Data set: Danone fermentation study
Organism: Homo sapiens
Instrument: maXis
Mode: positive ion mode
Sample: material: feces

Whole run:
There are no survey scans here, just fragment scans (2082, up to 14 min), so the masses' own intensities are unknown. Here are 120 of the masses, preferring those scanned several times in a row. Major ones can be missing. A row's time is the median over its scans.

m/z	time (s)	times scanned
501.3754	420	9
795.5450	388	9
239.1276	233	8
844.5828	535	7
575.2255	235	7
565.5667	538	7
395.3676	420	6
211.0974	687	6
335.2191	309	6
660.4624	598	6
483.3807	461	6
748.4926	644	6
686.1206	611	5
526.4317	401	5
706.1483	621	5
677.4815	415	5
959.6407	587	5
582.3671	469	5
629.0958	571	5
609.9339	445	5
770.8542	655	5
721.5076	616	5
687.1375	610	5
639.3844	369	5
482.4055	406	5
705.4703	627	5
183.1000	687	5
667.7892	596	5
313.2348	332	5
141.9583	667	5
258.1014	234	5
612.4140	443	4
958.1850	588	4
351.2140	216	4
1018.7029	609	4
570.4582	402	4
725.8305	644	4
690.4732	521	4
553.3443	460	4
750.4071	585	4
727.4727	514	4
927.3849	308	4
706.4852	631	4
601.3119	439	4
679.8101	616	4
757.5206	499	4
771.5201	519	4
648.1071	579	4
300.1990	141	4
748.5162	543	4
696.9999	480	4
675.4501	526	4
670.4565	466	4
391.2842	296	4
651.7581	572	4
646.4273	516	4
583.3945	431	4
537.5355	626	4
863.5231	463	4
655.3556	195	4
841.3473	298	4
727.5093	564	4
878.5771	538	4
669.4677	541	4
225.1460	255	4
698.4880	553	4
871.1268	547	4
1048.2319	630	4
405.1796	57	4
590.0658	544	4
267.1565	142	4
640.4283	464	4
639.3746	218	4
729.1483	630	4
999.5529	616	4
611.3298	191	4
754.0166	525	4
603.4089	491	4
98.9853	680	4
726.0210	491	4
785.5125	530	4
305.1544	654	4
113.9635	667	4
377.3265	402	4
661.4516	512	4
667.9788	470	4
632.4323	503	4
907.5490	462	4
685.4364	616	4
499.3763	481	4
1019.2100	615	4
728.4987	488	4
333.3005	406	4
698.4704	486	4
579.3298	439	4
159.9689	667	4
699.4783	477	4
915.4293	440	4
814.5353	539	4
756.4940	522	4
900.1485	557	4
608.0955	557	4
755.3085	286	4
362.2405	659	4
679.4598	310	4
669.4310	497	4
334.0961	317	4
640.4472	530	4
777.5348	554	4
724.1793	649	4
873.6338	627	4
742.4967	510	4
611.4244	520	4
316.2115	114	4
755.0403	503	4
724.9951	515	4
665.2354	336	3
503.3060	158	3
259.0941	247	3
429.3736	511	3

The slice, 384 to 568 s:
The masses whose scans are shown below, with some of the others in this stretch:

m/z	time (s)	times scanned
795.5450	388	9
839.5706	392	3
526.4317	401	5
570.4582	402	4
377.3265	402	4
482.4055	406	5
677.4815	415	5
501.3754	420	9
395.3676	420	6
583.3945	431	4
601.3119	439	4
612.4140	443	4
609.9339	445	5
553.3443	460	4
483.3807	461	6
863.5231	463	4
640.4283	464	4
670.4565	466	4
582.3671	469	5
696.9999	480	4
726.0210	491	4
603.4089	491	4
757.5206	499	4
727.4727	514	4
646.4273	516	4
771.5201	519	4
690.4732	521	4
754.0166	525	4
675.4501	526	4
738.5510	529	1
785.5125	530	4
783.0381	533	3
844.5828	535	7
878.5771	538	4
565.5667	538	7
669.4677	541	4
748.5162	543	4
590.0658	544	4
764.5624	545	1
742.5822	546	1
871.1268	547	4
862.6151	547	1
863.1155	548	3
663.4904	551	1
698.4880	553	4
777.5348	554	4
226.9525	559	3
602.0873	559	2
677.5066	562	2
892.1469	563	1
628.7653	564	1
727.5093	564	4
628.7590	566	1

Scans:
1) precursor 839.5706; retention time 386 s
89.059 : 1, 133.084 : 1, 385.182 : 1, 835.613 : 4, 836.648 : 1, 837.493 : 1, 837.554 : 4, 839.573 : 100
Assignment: Tentative composition C41H84NaO15+. This ion alone may not settle the call.

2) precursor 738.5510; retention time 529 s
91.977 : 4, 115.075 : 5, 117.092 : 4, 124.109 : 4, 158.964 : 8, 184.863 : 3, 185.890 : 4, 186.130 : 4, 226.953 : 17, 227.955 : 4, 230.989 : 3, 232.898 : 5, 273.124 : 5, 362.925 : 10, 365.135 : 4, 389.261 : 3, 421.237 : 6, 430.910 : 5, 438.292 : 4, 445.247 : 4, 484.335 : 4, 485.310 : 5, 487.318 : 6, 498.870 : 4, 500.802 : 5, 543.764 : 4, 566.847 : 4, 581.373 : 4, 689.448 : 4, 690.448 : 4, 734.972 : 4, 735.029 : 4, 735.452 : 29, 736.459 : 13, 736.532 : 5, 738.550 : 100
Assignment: Ion formula C40H77NNaO9+; adduct and structure open. This ion alone may not settle the call.

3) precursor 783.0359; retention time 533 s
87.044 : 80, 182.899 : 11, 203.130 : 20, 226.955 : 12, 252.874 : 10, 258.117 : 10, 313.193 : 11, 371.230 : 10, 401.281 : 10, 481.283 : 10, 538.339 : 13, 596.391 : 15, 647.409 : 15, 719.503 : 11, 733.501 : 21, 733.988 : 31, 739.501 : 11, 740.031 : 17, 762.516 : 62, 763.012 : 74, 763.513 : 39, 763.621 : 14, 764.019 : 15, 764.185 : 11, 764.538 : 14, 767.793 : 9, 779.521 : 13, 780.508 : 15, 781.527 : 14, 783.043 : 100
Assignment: Losses from the precursor: HNCO to 740.031. By mass alone: 87.044 C4H7O2+.

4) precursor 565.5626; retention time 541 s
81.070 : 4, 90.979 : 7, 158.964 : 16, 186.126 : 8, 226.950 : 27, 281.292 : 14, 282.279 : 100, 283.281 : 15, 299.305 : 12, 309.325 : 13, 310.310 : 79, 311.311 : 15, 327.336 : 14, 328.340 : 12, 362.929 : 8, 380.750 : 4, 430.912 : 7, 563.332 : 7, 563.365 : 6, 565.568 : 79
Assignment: Likely N-[2-(hexadecanoylamino)ethyl]octadecanamide, CCCCCCCCCCCCCCCCCC(=O)NCCNC(=O)CCCCCCCCCCCCCCC or a close isomer (C36H72N2O2, [M+H]+). This scan alone may not settle the call. (p = 0.70).
Assigned peaks:
  81.070: C6H9+
  282.279: C18H36NO+
  299.305: C18H39N2O+
  309.325: C20H41N2+
  310.310: C20H40NO+
  327.336: C20H43N2O+
  565.568: C36H73N2O2+ precursor

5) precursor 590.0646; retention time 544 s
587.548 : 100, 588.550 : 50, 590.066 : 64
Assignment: Reads as inorganic or metal-containing ion. This scan alone may not settle the call. (p = 0.78)

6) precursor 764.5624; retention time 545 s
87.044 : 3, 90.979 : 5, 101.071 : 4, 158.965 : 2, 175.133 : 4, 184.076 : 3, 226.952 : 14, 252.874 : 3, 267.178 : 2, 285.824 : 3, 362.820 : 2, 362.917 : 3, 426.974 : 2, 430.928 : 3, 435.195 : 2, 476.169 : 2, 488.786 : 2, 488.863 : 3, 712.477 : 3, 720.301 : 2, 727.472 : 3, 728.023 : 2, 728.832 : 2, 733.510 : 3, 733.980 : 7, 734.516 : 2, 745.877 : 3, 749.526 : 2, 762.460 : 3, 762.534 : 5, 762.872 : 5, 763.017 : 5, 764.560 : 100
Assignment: Tentative composition C42H79NNaO9+. This ion alone may not settle the call.

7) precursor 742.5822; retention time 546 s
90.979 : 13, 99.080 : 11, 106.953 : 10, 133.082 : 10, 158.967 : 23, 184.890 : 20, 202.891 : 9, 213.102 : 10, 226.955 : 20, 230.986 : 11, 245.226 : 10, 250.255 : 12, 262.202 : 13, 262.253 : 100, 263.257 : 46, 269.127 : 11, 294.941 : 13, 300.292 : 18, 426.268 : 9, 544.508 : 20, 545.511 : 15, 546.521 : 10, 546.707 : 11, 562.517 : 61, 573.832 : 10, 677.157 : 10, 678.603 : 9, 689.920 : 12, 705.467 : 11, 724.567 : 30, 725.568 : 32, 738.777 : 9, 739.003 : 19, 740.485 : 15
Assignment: Likely the lipid HexCer 36:2;O3 (C42H79NO9, [M+H]+).

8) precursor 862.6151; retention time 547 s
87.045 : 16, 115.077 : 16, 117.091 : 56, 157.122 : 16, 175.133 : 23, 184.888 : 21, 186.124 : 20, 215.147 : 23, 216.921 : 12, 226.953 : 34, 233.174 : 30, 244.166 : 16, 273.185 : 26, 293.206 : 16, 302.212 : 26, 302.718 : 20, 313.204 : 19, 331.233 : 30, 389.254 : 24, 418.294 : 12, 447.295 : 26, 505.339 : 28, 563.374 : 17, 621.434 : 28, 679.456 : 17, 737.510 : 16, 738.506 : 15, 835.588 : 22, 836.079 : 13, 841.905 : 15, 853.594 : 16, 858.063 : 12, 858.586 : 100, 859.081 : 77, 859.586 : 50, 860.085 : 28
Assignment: By mass alone: 117.091 C6H13O2+, 87.045 C4H7O2+.

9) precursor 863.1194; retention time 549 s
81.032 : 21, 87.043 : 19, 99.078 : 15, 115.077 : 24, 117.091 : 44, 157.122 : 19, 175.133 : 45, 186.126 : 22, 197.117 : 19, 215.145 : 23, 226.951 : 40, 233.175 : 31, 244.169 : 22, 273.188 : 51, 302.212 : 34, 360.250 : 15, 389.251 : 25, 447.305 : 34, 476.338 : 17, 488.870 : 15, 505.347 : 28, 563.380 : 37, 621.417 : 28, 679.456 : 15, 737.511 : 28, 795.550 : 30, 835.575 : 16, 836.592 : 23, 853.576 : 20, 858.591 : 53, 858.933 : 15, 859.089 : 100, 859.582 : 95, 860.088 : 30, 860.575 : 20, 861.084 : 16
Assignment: By mass alone: 117.091 C6H13O2+.

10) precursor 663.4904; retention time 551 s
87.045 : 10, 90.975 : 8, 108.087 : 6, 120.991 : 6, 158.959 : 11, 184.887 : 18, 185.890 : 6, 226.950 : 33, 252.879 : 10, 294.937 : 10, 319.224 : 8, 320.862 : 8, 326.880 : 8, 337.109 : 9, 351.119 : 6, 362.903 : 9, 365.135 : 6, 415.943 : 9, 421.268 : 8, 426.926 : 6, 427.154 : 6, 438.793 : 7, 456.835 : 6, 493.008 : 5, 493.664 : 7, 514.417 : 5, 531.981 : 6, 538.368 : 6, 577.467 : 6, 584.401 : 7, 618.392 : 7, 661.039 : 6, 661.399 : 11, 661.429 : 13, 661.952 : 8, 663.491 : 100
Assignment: Tentative composition C36H68N2NaO7+. This scan alone may not settle the call.

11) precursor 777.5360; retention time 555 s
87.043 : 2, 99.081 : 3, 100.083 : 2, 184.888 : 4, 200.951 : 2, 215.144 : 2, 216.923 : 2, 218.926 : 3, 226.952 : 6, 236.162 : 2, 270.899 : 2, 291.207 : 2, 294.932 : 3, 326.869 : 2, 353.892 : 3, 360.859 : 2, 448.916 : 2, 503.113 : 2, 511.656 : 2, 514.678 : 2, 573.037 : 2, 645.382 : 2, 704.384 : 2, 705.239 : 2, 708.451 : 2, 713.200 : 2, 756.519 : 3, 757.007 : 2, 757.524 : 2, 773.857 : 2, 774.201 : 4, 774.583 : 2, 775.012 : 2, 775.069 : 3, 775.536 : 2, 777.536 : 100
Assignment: By mass alone: 99.081 C6H11O+, 87.043 C4H7O2+.

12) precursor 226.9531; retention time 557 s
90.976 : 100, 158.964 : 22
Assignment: Reads as salt cluster ion. (p = 0.97)

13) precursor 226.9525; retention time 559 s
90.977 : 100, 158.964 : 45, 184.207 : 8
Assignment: Reads as salt cluster ion. (p = 0.97)

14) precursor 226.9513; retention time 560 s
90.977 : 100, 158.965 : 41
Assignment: Reads as salt cluster ion. (p = 0.97)

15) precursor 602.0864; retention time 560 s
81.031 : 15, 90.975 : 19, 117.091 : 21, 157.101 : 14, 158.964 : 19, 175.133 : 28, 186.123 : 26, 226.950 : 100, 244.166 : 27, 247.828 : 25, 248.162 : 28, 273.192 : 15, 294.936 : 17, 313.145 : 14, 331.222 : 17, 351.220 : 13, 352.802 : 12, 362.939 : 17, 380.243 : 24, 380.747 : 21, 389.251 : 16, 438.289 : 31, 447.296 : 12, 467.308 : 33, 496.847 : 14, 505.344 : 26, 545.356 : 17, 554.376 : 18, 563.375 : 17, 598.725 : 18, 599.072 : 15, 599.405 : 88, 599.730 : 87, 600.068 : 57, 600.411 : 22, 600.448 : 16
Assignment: By mass alone: 157.101 C12H13+, 117.091 C6H13O2+.

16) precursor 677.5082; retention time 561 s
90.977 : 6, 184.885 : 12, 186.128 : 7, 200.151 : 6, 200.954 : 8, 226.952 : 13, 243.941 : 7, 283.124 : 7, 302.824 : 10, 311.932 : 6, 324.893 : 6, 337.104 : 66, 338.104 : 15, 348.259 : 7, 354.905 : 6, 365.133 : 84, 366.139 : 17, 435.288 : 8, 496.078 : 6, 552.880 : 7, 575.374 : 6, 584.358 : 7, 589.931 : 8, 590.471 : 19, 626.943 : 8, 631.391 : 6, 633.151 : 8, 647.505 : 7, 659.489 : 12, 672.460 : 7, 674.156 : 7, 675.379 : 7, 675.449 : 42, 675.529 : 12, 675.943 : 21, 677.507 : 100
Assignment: Tentative composition C37H70N2NaO7+. This scan alone may not settle the call.

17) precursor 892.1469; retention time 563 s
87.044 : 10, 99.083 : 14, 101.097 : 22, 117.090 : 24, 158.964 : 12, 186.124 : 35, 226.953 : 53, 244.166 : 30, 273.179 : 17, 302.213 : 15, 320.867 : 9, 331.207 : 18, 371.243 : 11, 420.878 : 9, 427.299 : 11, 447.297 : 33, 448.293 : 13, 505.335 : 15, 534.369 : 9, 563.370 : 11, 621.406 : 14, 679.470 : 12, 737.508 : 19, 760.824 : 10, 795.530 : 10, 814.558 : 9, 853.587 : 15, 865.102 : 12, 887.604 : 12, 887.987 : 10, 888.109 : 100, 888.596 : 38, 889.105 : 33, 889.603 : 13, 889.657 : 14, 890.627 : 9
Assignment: By mass alone: 101.097 C6H13O+, 87.044 C4H7O2+.

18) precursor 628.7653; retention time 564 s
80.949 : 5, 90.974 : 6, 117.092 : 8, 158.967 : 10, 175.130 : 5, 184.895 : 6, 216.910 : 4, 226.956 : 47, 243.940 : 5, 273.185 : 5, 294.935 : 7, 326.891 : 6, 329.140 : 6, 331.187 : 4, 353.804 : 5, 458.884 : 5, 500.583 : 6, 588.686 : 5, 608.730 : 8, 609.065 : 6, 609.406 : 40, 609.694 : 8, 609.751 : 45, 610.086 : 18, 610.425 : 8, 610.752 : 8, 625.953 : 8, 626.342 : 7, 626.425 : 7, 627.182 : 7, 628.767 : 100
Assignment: Reads as inorganic or metal-containing ion. (p = 0.65)

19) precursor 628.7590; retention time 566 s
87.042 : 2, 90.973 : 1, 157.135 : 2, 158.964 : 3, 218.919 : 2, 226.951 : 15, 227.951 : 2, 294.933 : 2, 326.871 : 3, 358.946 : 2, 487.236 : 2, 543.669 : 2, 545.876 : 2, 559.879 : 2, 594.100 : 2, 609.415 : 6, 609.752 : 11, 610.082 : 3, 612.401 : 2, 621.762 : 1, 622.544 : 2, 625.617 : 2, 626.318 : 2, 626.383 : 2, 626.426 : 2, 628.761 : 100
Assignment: Reads as inorganic or metal-containing ion. (p = 0.65)

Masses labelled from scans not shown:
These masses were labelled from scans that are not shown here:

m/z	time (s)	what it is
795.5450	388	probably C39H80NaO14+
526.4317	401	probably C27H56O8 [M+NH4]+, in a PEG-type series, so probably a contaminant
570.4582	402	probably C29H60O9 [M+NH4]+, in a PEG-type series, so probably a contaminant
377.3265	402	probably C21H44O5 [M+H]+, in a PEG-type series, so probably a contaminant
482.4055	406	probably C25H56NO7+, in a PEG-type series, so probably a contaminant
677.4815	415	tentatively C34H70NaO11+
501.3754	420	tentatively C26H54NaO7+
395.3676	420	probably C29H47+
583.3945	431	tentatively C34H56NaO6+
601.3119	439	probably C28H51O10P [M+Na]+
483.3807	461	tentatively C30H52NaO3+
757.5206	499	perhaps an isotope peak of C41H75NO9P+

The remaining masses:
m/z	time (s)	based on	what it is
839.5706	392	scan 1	tentatively C41H84NaO15+
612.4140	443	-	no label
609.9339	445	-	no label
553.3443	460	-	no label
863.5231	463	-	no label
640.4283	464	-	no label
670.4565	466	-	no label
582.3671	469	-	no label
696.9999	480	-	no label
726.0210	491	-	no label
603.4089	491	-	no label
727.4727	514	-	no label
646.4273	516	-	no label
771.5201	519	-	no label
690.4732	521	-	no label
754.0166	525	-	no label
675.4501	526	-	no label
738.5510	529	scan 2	probably C40H77NNaO9+
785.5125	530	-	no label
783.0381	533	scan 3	no label
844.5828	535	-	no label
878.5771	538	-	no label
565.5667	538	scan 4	likely N-[2-(hexadecanoylamino)ethyl]octadecanamide or an isomer, C36H72N2O2 [M+H]+, usually a lab contaminant
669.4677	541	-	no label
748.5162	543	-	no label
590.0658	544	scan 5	probably an inorganic or metal-containing ion
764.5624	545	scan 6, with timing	probably [M+Na]+ of the molecule that gives 742.5822 (likely HexCer 36:2;O3)
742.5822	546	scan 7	likely HexCer 36:2;O3, C42H79NO9 [M+H]+
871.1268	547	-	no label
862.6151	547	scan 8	no label
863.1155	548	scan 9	no label
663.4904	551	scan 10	tentatively C36H68N2NaO7+
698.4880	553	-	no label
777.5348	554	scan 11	no label
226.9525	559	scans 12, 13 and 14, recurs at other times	probably a salt cluster ion (perhaps background, or a peak's tail)
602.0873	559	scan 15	no label
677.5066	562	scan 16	tentatively C37H70N2NaO7+
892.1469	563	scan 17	no label
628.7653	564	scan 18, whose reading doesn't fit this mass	no label
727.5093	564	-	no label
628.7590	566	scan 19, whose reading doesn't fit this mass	no label

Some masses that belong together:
- At 546 s, 2 masses probably come from one molecule, likely HexCer 36:2;O3 (C42H79NO9): 742.5822 [M+H]+ and 764.5624 [M+Na]+.